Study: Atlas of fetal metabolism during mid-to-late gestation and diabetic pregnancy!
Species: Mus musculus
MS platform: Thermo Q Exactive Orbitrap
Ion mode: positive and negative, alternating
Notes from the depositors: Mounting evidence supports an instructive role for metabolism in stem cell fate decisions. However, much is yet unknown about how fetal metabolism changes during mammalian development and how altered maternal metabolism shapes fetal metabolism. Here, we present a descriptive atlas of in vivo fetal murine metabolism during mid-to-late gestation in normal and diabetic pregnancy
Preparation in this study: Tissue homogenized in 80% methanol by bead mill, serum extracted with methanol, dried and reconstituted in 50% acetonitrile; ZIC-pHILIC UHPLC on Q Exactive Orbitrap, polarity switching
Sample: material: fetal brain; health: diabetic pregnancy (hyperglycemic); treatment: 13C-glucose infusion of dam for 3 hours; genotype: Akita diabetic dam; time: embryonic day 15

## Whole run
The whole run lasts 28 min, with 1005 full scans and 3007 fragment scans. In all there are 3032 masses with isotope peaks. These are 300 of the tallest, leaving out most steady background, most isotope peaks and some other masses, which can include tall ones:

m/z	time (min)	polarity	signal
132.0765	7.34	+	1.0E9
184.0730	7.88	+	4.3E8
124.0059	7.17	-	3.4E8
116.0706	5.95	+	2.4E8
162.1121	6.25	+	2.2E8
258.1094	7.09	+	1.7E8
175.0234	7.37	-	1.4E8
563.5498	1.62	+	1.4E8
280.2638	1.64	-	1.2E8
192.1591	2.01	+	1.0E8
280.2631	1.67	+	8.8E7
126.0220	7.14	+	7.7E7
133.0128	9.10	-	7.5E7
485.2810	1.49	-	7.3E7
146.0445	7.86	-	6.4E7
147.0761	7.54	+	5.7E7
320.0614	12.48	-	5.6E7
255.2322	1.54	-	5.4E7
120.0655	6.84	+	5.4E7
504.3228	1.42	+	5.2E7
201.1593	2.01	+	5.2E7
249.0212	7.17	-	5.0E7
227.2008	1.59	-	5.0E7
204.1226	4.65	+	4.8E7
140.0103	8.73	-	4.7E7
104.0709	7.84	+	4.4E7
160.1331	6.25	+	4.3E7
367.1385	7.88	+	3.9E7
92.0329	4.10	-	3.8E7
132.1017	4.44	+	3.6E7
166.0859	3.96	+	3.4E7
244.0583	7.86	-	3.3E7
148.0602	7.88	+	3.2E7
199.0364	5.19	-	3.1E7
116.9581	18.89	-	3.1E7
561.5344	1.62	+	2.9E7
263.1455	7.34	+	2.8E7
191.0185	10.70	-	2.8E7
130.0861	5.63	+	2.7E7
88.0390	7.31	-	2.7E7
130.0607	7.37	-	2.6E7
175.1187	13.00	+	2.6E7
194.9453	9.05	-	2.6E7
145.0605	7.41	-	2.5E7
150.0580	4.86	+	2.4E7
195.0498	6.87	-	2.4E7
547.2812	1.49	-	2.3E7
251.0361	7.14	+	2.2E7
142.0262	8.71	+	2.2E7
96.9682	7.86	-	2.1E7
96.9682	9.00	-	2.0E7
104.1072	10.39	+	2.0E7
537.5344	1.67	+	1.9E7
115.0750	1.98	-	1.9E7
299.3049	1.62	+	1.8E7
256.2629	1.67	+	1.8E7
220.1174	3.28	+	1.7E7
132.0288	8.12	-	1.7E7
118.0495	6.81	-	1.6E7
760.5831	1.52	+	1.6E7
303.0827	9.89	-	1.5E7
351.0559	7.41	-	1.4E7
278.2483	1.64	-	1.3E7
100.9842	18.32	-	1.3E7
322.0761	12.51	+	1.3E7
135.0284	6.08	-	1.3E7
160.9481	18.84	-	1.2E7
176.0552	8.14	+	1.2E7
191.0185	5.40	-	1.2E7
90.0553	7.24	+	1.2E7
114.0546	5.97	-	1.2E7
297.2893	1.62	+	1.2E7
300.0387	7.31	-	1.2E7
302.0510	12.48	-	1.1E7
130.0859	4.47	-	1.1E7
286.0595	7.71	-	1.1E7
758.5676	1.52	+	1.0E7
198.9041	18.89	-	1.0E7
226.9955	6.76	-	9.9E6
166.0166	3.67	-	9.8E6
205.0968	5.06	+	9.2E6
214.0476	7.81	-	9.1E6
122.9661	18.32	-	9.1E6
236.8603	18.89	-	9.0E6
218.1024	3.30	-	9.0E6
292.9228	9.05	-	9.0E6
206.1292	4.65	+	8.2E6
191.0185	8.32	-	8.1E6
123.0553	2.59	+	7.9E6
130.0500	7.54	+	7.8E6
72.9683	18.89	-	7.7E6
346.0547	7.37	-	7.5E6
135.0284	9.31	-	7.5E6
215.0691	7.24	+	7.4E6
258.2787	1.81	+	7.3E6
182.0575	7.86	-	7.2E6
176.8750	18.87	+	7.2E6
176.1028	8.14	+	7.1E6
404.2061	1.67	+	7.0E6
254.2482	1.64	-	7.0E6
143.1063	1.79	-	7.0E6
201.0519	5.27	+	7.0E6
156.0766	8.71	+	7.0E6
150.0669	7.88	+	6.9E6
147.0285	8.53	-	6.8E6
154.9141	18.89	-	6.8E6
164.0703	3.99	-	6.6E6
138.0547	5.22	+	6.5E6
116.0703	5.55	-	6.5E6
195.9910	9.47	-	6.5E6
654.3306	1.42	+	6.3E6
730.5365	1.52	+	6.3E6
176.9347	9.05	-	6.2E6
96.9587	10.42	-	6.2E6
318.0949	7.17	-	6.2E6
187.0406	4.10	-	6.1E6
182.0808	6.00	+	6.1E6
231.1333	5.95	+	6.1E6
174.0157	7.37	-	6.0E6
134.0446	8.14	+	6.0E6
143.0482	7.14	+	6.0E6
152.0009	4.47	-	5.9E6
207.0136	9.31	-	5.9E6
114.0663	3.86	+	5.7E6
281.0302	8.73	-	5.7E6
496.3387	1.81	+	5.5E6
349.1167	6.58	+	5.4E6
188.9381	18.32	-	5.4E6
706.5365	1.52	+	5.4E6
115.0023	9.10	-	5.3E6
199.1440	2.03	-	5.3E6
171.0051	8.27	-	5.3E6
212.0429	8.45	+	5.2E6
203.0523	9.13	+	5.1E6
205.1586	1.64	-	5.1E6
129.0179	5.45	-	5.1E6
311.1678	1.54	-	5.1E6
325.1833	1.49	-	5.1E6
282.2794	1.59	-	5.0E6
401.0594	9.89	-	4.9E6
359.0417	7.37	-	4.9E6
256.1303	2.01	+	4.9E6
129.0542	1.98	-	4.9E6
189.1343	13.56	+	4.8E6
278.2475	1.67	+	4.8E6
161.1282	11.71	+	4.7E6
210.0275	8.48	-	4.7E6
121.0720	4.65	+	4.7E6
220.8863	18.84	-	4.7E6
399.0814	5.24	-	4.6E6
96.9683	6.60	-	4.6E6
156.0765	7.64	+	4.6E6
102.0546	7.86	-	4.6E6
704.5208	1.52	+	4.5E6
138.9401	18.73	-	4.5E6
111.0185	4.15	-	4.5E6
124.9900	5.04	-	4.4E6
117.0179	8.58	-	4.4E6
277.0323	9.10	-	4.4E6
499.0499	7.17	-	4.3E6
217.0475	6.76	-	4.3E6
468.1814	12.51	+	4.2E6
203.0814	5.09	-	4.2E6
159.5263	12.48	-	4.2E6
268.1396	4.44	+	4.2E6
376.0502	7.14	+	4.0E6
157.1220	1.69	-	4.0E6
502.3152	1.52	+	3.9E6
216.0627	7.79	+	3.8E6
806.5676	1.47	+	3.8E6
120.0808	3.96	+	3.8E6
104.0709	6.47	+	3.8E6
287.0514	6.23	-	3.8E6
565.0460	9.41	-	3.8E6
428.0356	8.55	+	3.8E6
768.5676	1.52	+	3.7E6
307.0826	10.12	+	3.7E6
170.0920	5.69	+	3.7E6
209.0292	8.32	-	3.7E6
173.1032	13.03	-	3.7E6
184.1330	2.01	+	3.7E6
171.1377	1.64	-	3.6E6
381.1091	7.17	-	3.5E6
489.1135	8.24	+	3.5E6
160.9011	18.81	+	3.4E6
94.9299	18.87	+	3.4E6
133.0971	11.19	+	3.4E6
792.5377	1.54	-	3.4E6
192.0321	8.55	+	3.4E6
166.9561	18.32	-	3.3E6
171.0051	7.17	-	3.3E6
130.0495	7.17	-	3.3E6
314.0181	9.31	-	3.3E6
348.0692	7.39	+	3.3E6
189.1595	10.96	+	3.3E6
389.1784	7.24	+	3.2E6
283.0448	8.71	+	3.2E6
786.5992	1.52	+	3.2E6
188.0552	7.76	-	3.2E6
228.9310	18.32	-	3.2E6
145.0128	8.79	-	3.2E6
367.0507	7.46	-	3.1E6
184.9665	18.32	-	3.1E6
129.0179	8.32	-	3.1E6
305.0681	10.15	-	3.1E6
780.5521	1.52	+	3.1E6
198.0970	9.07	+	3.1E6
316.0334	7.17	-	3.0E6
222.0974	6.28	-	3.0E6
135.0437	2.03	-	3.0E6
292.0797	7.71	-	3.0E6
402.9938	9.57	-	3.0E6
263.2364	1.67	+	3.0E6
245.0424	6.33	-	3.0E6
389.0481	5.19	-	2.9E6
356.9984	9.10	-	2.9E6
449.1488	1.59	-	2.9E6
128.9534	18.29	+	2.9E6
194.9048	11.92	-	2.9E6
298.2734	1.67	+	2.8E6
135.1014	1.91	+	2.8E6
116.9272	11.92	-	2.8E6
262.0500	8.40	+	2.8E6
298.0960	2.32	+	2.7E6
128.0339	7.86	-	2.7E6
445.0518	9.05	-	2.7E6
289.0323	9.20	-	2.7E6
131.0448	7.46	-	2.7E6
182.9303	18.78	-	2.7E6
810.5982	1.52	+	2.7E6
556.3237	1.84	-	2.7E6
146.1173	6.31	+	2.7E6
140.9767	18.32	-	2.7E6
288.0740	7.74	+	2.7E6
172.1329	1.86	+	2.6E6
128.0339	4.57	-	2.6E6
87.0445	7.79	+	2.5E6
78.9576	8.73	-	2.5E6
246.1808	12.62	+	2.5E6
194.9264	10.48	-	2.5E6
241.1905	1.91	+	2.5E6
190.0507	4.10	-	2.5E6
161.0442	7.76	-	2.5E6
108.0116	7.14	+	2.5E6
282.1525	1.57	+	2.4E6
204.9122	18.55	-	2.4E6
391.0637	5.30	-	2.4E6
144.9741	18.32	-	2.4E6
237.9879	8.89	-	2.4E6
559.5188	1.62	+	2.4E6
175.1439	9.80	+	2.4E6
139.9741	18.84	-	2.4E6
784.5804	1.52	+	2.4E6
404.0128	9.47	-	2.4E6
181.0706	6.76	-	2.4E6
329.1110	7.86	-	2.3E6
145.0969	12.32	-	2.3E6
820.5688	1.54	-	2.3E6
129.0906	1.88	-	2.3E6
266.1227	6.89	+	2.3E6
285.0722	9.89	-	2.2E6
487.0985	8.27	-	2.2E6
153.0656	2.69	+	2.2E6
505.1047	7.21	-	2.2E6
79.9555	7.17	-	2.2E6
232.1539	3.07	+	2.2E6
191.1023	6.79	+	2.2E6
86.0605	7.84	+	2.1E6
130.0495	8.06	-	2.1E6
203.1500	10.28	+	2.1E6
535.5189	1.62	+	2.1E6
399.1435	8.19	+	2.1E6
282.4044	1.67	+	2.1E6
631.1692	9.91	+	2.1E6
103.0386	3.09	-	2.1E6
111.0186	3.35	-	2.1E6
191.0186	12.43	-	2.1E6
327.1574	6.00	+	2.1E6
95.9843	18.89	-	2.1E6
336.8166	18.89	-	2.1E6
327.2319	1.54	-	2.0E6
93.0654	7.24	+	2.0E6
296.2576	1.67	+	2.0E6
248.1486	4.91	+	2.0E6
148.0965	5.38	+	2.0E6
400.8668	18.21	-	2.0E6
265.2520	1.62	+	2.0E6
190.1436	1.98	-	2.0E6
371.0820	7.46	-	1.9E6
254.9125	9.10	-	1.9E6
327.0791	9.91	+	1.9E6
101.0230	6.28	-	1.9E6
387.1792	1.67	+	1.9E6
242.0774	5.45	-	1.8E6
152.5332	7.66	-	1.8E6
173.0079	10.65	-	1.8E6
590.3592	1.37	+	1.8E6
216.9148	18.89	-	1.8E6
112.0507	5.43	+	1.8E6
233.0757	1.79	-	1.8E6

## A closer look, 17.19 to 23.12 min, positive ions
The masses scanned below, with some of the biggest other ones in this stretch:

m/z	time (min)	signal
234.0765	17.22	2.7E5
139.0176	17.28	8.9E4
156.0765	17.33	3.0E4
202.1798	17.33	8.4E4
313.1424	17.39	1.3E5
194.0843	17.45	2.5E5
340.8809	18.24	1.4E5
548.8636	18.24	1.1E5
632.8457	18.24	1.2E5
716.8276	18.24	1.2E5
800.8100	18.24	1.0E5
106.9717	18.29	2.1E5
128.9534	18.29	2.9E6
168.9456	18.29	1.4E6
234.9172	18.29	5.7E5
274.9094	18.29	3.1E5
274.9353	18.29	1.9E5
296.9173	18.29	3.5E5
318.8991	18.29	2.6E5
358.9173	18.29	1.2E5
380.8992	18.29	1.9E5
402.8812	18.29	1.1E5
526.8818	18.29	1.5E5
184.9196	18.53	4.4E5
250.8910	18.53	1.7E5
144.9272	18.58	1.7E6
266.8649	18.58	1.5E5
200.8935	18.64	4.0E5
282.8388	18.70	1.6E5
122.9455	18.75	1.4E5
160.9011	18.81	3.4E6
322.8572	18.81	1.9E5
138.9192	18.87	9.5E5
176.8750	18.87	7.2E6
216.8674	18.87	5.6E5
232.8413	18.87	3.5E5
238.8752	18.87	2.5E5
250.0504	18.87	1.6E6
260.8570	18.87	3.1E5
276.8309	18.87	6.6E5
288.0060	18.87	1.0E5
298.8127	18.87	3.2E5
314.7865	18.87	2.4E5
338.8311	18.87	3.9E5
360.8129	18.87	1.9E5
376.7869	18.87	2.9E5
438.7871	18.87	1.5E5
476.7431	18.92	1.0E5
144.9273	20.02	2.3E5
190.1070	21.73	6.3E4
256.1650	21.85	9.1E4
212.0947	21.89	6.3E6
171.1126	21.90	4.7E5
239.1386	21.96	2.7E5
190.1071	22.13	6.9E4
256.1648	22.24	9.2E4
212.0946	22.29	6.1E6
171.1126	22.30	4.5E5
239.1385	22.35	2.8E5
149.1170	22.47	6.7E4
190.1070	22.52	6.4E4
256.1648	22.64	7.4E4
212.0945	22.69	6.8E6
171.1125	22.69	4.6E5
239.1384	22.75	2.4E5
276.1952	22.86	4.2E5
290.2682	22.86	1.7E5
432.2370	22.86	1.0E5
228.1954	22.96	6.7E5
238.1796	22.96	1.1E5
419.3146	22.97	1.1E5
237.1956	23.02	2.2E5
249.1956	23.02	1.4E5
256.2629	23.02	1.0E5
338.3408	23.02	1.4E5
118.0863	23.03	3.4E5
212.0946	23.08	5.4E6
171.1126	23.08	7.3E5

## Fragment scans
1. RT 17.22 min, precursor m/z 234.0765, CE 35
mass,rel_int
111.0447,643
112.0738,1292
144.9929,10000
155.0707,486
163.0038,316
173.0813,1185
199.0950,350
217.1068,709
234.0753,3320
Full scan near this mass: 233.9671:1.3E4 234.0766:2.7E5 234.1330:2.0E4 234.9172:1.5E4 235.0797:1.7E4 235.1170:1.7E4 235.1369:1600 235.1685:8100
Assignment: [M+Na]+ of C7H17NO4S; best candidate, uncertain: C[N+](C)(CCO)CCCS(=O)(=O)[O-]. Likely class: Organic sulfonic acids and derivatives.
Annotated peaks:
111.0447 C6H7O2+
112.0738 C4H11NNaO+
144.9929 C3H6NaO3S+ (loss of C4H11NO)
234.0753 C7H17NNaO4S+ precursor
Possible structures for C7H17NO4S [M+Na]+ (probability):
0.59 C[N+](C)(CCO)CCCS(=O)(=O)[O-]
0.41 none of these

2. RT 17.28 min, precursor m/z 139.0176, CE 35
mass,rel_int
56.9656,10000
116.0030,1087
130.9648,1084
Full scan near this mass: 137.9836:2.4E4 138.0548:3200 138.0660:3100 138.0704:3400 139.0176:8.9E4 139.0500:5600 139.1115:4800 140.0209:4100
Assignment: Reads as calcium adduct ion (CaC4H7N2O+). A better scan would help confirm this.

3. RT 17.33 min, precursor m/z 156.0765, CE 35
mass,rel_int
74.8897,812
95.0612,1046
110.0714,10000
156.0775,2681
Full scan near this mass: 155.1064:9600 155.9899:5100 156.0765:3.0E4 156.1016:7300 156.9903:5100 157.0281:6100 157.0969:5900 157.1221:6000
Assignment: C6H10N3O2+; most likely C6H9N3O2 as [M+H]+. No structure assigned.
Annotated peaks:
95.0612 C5H7N2+ (loss of CH3NO2)
110.0714 C5H8N3+ (loss of CH2O2)
156.0775 C6H10N3O2+ precursor
Possible structures for C6H9N3O2 [M+H]+ (probability):
0.38 histidine, NC(Cc1c[nH]cn1)C(=O)O
0.04 3-(1-Pyrazolyl)-alanine, NC(Cn1cccn1)C(=O)O
0.04 Cc1ncc(N)n1CC(=O)O (in silico)
0.54 none of these

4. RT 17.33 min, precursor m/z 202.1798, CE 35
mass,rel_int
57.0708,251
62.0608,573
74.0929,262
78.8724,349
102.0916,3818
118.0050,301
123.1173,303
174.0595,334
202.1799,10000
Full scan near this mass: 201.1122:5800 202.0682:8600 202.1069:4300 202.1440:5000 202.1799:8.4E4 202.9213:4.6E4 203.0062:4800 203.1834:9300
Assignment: Likely 4-Hydroxy-1-(2-hydroxyethyl)-2,2,6,6-tetramethylpiperidine, CC1(C)CC(O)CC(C)(C)N1CCO (C11H23NO2, [M+H]+). Likely class: Piperidines.
Annotated peaks:
57.0708 C4H9+
62.0608 C2H8NO+
102.0916 C5H12NO+
123.1173 C9H15+
202.1799 C11H24NO2+ precursor
Possible structures for C11H23NO2 [M+H]+ (probability):
0.76 4-Hydroxy-1-(2-hydroxyethyl)-2,2,6,6-tetramethylpiperidine, CC1(C)CC(O)CC(C)(C)N1CCO
0.04 1-(2-hydroxyethyl)-2,2,5,6-tetramethylpiperidin-4-ol, CC1C(O)CC(C)(C)N(CCO)C1C
0.04 1-(2-hydroxyethyl)-2,2,5,5-tetramethylpiperidin-4-ol, CC1(C)CN(CCO)C(C)(C)CC1O
0.16 none of these

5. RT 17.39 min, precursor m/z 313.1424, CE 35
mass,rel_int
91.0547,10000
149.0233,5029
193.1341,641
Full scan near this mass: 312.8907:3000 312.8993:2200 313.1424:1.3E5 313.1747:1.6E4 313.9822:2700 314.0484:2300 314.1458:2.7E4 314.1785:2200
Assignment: Likely Benzyl butyl phthalate, CCCCOC(=O)c1ccccc1C(=O)OCc1ccccc1 or a close isomer (C19H20O4, [M+H]+). Likely class: Benzene and substituted derivatives.
Annotated peaks:
91.0547 C7H7+
149.0233 C8H5O3+

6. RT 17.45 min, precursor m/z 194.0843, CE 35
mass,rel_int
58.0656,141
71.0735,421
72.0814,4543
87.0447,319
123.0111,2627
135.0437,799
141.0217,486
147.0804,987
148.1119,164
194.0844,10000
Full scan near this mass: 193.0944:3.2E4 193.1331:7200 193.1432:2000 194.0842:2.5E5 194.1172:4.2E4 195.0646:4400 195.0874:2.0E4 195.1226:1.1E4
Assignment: Ion formula probably C7H16NO3S+.
Annotated peaks:
72.0814 C4H10N+
87.0447 C4H7O2+
123.0111 C3H7O3S+ (loss of C4H9N)
194.0844 C7H16NO3S+ precursor

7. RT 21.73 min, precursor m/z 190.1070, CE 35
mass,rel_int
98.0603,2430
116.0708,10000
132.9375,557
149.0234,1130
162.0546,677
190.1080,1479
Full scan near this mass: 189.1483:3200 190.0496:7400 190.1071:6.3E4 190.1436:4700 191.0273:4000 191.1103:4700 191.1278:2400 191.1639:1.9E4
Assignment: Ion formula C8H16NO4+; adduct and structure open. Likely class: Carboxylic acids and derivatives.
Annotated peaks:
98.0603 C5H8NO+ (loss of C3H8O3)
116.0708 C5H10NO2+ (loss of C3H6O2)
190.1080 C8H16NO4+ precursor

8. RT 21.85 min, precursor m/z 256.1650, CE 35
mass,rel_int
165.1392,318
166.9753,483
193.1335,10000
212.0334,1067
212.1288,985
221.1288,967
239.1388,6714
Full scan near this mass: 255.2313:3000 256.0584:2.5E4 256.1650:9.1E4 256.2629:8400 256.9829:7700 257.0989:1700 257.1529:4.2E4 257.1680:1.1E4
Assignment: C12H22N3O3+; most likely C12H18N2O3 as [M+NH4]+. No structure assigned.
Annotated peaks:
193.1335 C11H17N2O+ (loss of CH5NO2)
212.1288 C11H18NO3+ (loss of CH4N2)
221.1288 C12H17N2O2+ (loss of H2O + NH3)
239.1388 C12H19N2O3+ (loss of NH3)

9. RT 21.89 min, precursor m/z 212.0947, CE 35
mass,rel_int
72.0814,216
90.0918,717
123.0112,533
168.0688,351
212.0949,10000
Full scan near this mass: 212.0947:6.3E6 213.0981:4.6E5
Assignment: Ion formula C7H18NO4S+; adduct and structure open. Likely class: Organic sulfonic acids and derivatives.
Annotated peaks:
72.0814 C4H10N+
90.0918 C4H12NO+
123.0112 C3H7O3S+ (loss of C4H11NO)
168.0688 C5H14NO3S+ (loss of C2H4O)
212.0949 C7H18NO4S+ precursor

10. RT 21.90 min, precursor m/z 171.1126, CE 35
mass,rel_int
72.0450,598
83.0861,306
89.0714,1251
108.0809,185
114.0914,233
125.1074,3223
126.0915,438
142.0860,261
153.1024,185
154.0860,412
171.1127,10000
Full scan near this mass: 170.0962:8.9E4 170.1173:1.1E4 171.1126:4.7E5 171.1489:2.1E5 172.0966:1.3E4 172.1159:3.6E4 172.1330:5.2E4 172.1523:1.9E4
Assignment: Ion formula C8H15N2O2+; adduct and structure open.
Annotated peaks:
72.0450 C3H6NO+ (loss of C5H9NO)
83.0861 C6H11+ (loss of C2H4N2O2)
89.0714 C3H9N2O+ (loss of C5H6O)
108.0809 C7H10N+ (loss of CH5NO2)
114.0914 C6H12NO+ (loss of C2H3NO)
125.1074 C7H13N2+ (loss of CH2O2)
126.0915 C7H12NO+ (loss of CH3NO)
142.0860 C7H12NO2+ (loss of CH3N)
153.1024 C8H13N2O+ (loss of H2O)
154.0860 C8H12NO2+ (loss of NH3)
171.1127 C8H15N2O2+ precursor
Possible structures for C8H14N2O2 [M+H]+ (probability):
0.10 1,5-diazecane-2,6-dione, O=C1CCCCNC(=O)CCN1
0.90 none of these

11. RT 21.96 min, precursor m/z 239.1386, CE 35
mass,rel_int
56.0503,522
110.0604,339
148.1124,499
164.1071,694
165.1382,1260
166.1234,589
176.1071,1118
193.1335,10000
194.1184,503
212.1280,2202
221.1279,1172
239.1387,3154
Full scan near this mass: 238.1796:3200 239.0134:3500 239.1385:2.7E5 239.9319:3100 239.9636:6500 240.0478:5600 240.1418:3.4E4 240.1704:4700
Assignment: Ion formula C12H19N2O3+; adduct and structure open. Likely class: Carboxylic acids and derivatives.
Annotated peaks:
56.0503 C3H6N+
148.1124 C10H14N+ (loss of C2H5NO3)
164.1071 C10H14NO+ (loss of C2H5NO2)
165.1382 C10H17N2+ (loss of C2H2O3)
166.1234 C10H16NO+ (loss of C2H3NO2)
176.1071 C11H14NO+ (loss of CH5NO2)
193.1335 C11H17N2O+ (loss of CH2O2)
194.1184 C11H16NO2+ (loss of CH3NO)
212.1280 C11H18NO3+ (loss of HCN)
221.1279 C12H17N2O2+ (loss of H2O)
239.1387 C12H19N2O3+ precursor
Possible structures for C12H18N2O3 [M+H]+ (probability):
0.04 O=C(O)C1C2CNCC(C2)C2CCCC(=O)N21
0.04 2-amino-6-(2-formyl-5-methylpyrrol-1-yl)hexanoic acid, Cc1ccc(C=O)n1CCCCC(N)C(=O)O (in silico)
0.03 O=C(O)C1CC2(CN1)CC1(CCCC1)NC2=O
0.89 none of these

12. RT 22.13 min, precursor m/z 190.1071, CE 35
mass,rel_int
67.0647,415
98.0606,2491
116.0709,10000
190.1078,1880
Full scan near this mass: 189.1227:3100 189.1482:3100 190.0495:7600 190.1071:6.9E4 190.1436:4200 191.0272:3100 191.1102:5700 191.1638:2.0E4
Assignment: Ion formula C8H16NO4+; adduct and structure open.
Annotated peaks:
98.0606 C5H8NO+ (loss of C3H8O3)
116.0709 C5H10NO2+ (loss of C3H6O2)
190.1078 C8H16NO4+ precursor

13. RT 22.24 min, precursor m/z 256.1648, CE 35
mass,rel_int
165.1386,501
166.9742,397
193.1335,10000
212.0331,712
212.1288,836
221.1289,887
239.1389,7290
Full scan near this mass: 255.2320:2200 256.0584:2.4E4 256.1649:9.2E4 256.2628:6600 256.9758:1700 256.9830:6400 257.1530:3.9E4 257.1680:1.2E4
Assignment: C12H22N3O3+; most likely C12H18N2O3 as [M+NH4]+. No structure assigned.
Annotated peaks:
165.1386 C10H17N2+ (loss of C2H5NO3)
193.1335 C11H17N2O+ (loss of CH5NO2)
212.1288 C11H18NO3+ (loss of CH4N2)
221.1289 C12H17N2O2+ (loss of H2O + NH3)
239.1389 C12H19N2O3+ (loss of NH3)

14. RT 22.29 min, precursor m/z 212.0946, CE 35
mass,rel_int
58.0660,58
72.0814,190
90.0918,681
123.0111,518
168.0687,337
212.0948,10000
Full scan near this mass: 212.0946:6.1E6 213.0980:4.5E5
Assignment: Ion formula C7H18NO4S+; adduct and structure open. Likely class: Organic sulfonic acids and derivatives.
Annotated peaks:
58.0660 C3H8N+
72.0814 C4H10N+
90.0918 C4H12NO+
123.0111 C3H7O3S+ (loss of C4H11NO)
168.0687 C5H14NO3S+ (loss of C2H4O)
212.0948 C7H18NO4S+ precursor

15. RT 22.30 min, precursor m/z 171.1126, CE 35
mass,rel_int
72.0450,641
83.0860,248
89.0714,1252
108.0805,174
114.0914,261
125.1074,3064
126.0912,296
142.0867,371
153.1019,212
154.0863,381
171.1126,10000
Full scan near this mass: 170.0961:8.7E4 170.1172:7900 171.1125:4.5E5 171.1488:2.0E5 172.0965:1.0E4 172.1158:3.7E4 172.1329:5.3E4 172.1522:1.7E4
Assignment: Ion formula C8H15N2O2+; adduct and structure open.
Annotated peaks:
72.0450 C3H6NO+ (loss of C5H9NO)
83.0860 C6H11+ (loss of C2H4N2O2)
89.0714 C3H9N2O+ (loss of C5H6O)
108.0805 C7H10N+ (loss of CH5NO2)
114.0914 C6H12NO+ (loss of C2H3NO)
125.1074 C7H13N2+ (loss of CH2O2)
126.0912 C7H12NO+ (loss of CH3NO)
142.0867 C7H12NO2+ (loss of CH3N)
153.1019 C8H13N2O+ (loss of H2O)
154.0863 C8H12NO2+ (loss of NH3)
171.1126 C8H15N2O2+ precursor
Possible structures for C8H14N2O2 [M+H]+ (probability):
0.10 1,5-diazecane-2,6-dione, O=C1CCCCNC(=O)CCN1
0.90 none of these

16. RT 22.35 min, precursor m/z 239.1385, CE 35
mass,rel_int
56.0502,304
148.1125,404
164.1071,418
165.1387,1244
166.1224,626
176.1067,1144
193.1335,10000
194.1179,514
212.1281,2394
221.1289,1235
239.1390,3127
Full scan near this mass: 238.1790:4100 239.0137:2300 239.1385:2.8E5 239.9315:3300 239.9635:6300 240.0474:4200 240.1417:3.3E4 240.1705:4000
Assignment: Ion formula C12H19N2O3+; adduct and structure open. Likely class: Carboxylic acids and derivatives.
Annotated peaks:
148.1125 C10H14N+ (loss of C2H5NO3)
164.1071 C10H14NO+ (loss of C2H5NO2)
165.1387 C10H17N2+ (loss of C2H2O3)
166.1224 C10H16NO+ (loss of C2H3NO2)
176.1067 C11H14NO+ (loss of CH5NO2)
193.1335 C11H17N2O+ (loss of CH2O2)
194.1179 C11H16NO2+ (loss of CH3NO)
212.1281 C11H18NO3+ (loss of HCN)
221.1289 C12H17N2O2+ (loss of H2O)
239.1390 C12H19N2O3+ precursor
Possible structures for C12H18N2O3 [M+H]+ (probability):
0.04 O=C(O)C1C2CNCC(C2)C2CCCC(=O)N21
0.04 2-amino-6-(2-formyl-5-methylpyrrol-1-yl)hexanoic acid, Cc1ccc(C=O)n1CCCCC(N)C(=O)O (in silico)
0.03 O=C(O)C1CC2(CN1)CC1(CCCC1)NC2=O
0.89 none of these

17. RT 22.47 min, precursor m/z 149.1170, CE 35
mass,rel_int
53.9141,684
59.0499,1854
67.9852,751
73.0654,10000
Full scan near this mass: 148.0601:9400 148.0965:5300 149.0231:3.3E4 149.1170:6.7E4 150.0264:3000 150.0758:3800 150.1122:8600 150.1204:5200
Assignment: Ion formula C7H17O3+; adduct and structure open. Likely class: Organooxygen compounds.
Annotated peaks:
59.0499 C3H7O+ (loss of C4H10O2)
73.0654 C4H9O+ (loss of C3H8O2)
Possible structures for C7H16O3 [M+H]+ (probability):
0.07 1-(1-methoxypropan-2-yloxy)propan-2-ol, COCC(C)OCC(C)O
0.06 CC(CO)OCC(C)(C)O (in silico)
0.87 none of these

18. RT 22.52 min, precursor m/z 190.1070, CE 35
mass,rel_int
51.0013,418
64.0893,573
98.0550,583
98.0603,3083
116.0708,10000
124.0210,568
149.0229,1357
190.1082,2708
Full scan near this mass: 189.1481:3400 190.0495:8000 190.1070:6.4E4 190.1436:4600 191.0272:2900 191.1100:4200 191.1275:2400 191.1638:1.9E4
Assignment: Ion formula C8H16NO4+; adduct and structure open. Likely class: Carboxylic acids and derivatives.
Annotated peaks:
98.0603 C5H8NO+ (loss of C3H8O3)
116.0708 C5H10NO2+ (loss of C3H6O2)
190.1082 C8H16NO4+ precursor

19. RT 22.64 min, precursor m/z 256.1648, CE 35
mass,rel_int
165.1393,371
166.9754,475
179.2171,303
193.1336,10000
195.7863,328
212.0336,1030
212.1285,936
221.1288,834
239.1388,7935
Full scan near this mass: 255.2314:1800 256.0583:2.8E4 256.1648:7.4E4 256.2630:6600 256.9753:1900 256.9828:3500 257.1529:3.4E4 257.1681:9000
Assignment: C12H22N3O3+; most likely C12H18N2O3 as [M+NH4]+. No structure assigned.
Annotated peaks:
193.1336 C11H17N2O+ (loss of CH5NO2)
212.1285 C11H18NO3+ (loss of CH4N2)
221.1288 C12H17N2O2+ (loss of H2O + NH3)
239.1388 C12H19N2O3+ (loss of NH3)

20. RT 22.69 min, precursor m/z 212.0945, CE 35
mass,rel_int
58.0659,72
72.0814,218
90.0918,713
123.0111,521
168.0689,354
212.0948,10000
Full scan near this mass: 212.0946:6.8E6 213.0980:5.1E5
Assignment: Ion formula C7H18NO4S+; adduct and structure open. Likely class: Organic sulfonic acids and derivatives.
Annotated peaks:
58.0659 C3H8N+
72.0814 C4H10N+
90.0918 C4H12NO+
123.0111 C3H7O3S+ (loss of C4H11NO)
168.0689 C5H14NO3S+ (loss of C2H4O)
212.0948 C7H18NO4S+ precursor

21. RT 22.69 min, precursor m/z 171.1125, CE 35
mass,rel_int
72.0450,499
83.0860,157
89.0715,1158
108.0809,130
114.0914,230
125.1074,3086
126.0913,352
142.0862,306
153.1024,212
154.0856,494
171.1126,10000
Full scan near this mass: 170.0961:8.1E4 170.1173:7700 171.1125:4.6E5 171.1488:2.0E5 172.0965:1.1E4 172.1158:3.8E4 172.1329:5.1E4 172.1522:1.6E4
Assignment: Ion formula C8H15N2O2+; adduct and structure open.
Annotated peaks:
72.0450 C3H6NO+ (loss of C5H9NO)
83.0860 C6H11+ (loss of C2H4N2O2)
89.0715 C3H9N2O+ (loss of C5H6O)
108.0809 C7H10N+ (loss of CH5NO2)
114.0914 C6H12NO+ (loss of C2H3NO)
125.1074 C7H13N2+ (loss of CH2O2)
126.0913 C7H12NO+ (loss of CH3NO)
142.0862 C7H12NO2+ (loss of CH3N)
153.1024 C8H13N2O+ (loss of H2O)
154.0856 C8H12NO2+ (loss of NH3)
171.1126 C8H15N2O2+ precursor
Possible structures for C8H14N2O2 [M+H]+ (probability):
0.10 1,5-diazecane-2,6-dione, O=C1CCCCNC(=O)CCN1
0.90 none of these

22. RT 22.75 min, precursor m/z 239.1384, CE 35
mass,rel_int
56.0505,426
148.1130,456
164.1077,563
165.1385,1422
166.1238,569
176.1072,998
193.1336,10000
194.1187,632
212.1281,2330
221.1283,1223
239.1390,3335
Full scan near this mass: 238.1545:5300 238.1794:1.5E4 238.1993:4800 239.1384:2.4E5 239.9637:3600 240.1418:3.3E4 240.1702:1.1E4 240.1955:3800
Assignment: Ion formula C12H19N2O3+; adduct and structure open. Likely class: Carboxylic acids and derivatives.
Annotated peaks:
56.0505 C3H6N+
148.1130 C10H14N+ (loss of C2H5NO3)
164.1077 C10H14NO+ (loss of C2H5NO2)
165.1385 C10H17N2+ (loss of C2H2O3)
166.1238 C10H16NO+ (loss of C2H3NO2)
176.1072 C11H14NO+ (loss of CH5NO2)
193.1336 C11H17N2O+ (loss of CH2O2)
194.1187 C11H16NO2+ (loss of CH3NO)
212.1281 C11H18NO3+ (loss of HCN)
221.1283 C12H17N2O2+ (loss of H2O)
239.1390 C12H19N2O3+ precursor
Possible structures for C12H18N2O3 [M+H]+ (probability):
0.04 O=C(O)C1C2CNCC(C2)C2CCCC(=O)N21
0.04 2-amino-6-(2-formyl-5-methylpyrrol-1-yl)hexanoic acid, Cc1ccc(C=O)n1CCCCC(N)C(=O)O (in silico)
0.03 O=C(O)C1CC2(CN1)CC1(CCCC1)NC2=O
0.89 none of these

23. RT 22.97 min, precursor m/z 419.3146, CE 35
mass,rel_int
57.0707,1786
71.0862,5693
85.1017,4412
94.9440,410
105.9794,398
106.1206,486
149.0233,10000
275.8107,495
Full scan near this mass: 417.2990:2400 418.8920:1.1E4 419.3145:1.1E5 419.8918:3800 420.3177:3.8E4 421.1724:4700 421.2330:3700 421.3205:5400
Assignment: Formula only (level 4): ion C26H43O4+; adduct uncertain.
Annotated peaks:
57.0707 C4H9+
71.0862 C5H11+
85.1017 C6H13+
149.0233 C8H5O3+

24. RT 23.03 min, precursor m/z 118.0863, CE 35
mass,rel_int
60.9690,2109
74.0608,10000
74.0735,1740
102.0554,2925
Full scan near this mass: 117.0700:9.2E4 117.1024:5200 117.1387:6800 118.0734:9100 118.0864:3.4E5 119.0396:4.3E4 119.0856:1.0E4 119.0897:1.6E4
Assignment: Ion formula C5H12NO2+; adduct and structure open.
Annotated peaks:
74.0608 C3H8NO+ (loss of C2H4O)
102.0554 C4H8NO2+ (loss of CH4)

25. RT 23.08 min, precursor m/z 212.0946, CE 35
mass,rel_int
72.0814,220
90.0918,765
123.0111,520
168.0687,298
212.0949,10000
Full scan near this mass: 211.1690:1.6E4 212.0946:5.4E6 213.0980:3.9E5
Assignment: Ion formula C7H18NO4S+; adduct and structure open. Likely class: Organic sulfonic acids and derivatives.
Annotated peaks:
72.0814 C4H10N+
90.0918 C4H12NO+
123.0111 C3H7O3S+ (loss of C4H11NO)
168.0687 C5H14NO3S+ (loss of C2H4O)
212.0949 C7H18NO4S+ precursor

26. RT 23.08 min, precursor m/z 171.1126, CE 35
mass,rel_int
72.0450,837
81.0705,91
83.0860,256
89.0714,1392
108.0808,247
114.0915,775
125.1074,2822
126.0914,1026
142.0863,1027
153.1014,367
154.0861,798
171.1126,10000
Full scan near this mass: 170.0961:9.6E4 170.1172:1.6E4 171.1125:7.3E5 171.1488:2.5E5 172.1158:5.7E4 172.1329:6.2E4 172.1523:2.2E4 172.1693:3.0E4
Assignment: Ion formula C8H15N2O2+; adduct and structure open.
Annotated peaks:
72.0450 C3H6NO+ (loss of C5H9NO)
83.0860 C6H11+ (loss of C2H4N2O2)
89.0714 C3H9N2O+ (loss of C5H6O)
108.0808 C7H10N+ (loss of CH5NO2)
114.0915 C6H12NO+ (loss of C2H3NO)
125.1074 C7H13N2+ (loss of CH2O2)
126.0914 C7H12NO+ (loss of CH3NO)
142.0863 C7H12NO2+ (loss of CH3N)
153.1014 C8H13N2O+ (loss of H2O)
154.0861 C8H12NO2+ (loss of NH3)
171.1126 C8H15N2O2+ precursor
Possible structures for C8H14N2O2 [M+H]+ (probability):
0.10 1,5-diazecane-2,6-dione, O=C1CCCCNC(=O)CCN1
0.90 none of these

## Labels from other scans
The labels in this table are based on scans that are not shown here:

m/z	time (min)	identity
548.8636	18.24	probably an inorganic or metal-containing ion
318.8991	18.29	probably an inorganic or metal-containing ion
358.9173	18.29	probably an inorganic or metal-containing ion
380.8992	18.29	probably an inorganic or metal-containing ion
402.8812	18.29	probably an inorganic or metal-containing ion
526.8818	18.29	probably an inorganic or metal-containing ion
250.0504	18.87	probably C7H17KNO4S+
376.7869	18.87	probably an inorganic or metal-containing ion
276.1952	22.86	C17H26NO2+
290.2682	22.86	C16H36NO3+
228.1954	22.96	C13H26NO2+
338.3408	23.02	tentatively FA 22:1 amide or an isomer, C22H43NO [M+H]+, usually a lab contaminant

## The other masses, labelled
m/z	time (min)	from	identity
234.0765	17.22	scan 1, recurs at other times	tentatively C[N+](C)(CCO)CCCS(=O)(=O)[O-], C7H17NO4S [M+Na]+, usually a lab contaminant (perhaps background, or a peak's tail)
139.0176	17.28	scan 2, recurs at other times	probably a calcium adduct ion (perhaps background, or a peak's tail)
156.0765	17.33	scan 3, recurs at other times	probably C6H9N3O2 [M+H]+ (perhaps background, or a peak's tail)
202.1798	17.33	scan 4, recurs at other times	likely 4-Hydroxy-1-(2-hydroxyethyl)-2,2,6,6-tetramethylpiperidine, C11H23NO2 [M+H]+, usually a lab contaminant (perhaps background, or a peak's tail)
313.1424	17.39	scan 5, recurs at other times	likely Benzyl butyl phthalate or an isomer, C19H20O4 [M+H]+, usually a lab contaminant (perhaps background, or a peak's tail)
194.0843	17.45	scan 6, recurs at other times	tentatively C7H16NO3S+ (perhaps background, or a peak's tail)
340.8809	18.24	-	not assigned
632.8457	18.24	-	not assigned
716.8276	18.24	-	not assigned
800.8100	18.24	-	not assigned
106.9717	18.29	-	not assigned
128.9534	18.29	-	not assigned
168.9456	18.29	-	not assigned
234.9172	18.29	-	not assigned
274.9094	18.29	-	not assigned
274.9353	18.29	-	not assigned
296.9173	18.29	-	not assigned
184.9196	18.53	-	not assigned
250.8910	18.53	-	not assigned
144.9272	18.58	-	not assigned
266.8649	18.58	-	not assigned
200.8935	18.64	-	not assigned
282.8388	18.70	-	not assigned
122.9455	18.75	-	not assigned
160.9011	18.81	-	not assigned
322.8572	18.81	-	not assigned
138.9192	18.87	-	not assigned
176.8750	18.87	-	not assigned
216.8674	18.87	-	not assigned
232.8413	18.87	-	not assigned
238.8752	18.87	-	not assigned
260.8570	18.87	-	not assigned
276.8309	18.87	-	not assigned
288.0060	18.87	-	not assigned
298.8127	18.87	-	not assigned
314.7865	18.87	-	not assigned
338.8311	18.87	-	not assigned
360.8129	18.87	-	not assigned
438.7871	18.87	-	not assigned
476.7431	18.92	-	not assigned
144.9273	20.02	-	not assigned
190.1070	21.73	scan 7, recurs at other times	C8H16NO4+ (perhaps background, or a peak's tail)
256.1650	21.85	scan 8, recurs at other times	probably C12H18N2O3 [M+NH4]+ (perhaps background, or a peak's tail)
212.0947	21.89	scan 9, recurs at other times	C7H18NO4S+ (perhaps background, or a peak's tail)
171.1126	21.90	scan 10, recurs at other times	C8H15N2O2+ (perhaps background, or a peak's tail)
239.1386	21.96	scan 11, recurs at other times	C12H19N2O3+ (perhaps background, or a peak's tail)
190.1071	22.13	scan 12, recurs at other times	C8H16NO4+ (perhaps background, or a peak's tail)
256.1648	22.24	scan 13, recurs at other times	probably C12H18N2O3 [M+NH4]+ (perhaps background, or a peak's tail)
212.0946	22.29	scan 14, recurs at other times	C7H18NO4S+ (perhaps background, or a peak's tail)
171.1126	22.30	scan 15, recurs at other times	C8H15N2O2+ (perhaps background, or a peak's tail)
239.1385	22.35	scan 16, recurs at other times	C12H19N2O3+ (perhaps background, or a peak's tail)
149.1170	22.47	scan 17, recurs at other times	C7H17O3+ (perhaps background, or a peak's tail)
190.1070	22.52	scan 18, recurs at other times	C8H16NO4+ (perhaps background, or a peak's tail)
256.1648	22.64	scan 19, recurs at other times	probably C12H18N2O3 [M+NH4]+ (perhaps background, or a peak's tail)
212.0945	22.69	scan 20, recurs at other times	C7H18NO4S+ (perhaps background, or a peak's tail)
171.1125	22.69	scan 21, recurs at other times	C8H15N2O2+ (perhaps background, or a peak's tail)
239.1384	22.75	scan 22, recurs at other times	C12H19N2O3+ (perhaps background, or a peak's tail)
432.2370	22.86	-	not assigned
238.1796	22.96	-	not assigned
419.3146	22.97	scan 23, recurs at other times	C26H43O4+ (perhaps background, or a peak's tail)
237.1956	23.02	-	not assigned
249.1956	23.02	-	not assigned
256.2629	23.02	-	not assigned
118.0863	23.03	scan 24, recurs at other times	C5H12NO2+ (perhaps background, or a peak's tail)
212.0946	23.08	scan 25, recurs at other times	C7H18NO4S+ (perhaps background, or a peak's tail)
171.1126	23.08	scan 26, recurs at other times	C8H15N2O2+ (perhaps background, or a peak's tail)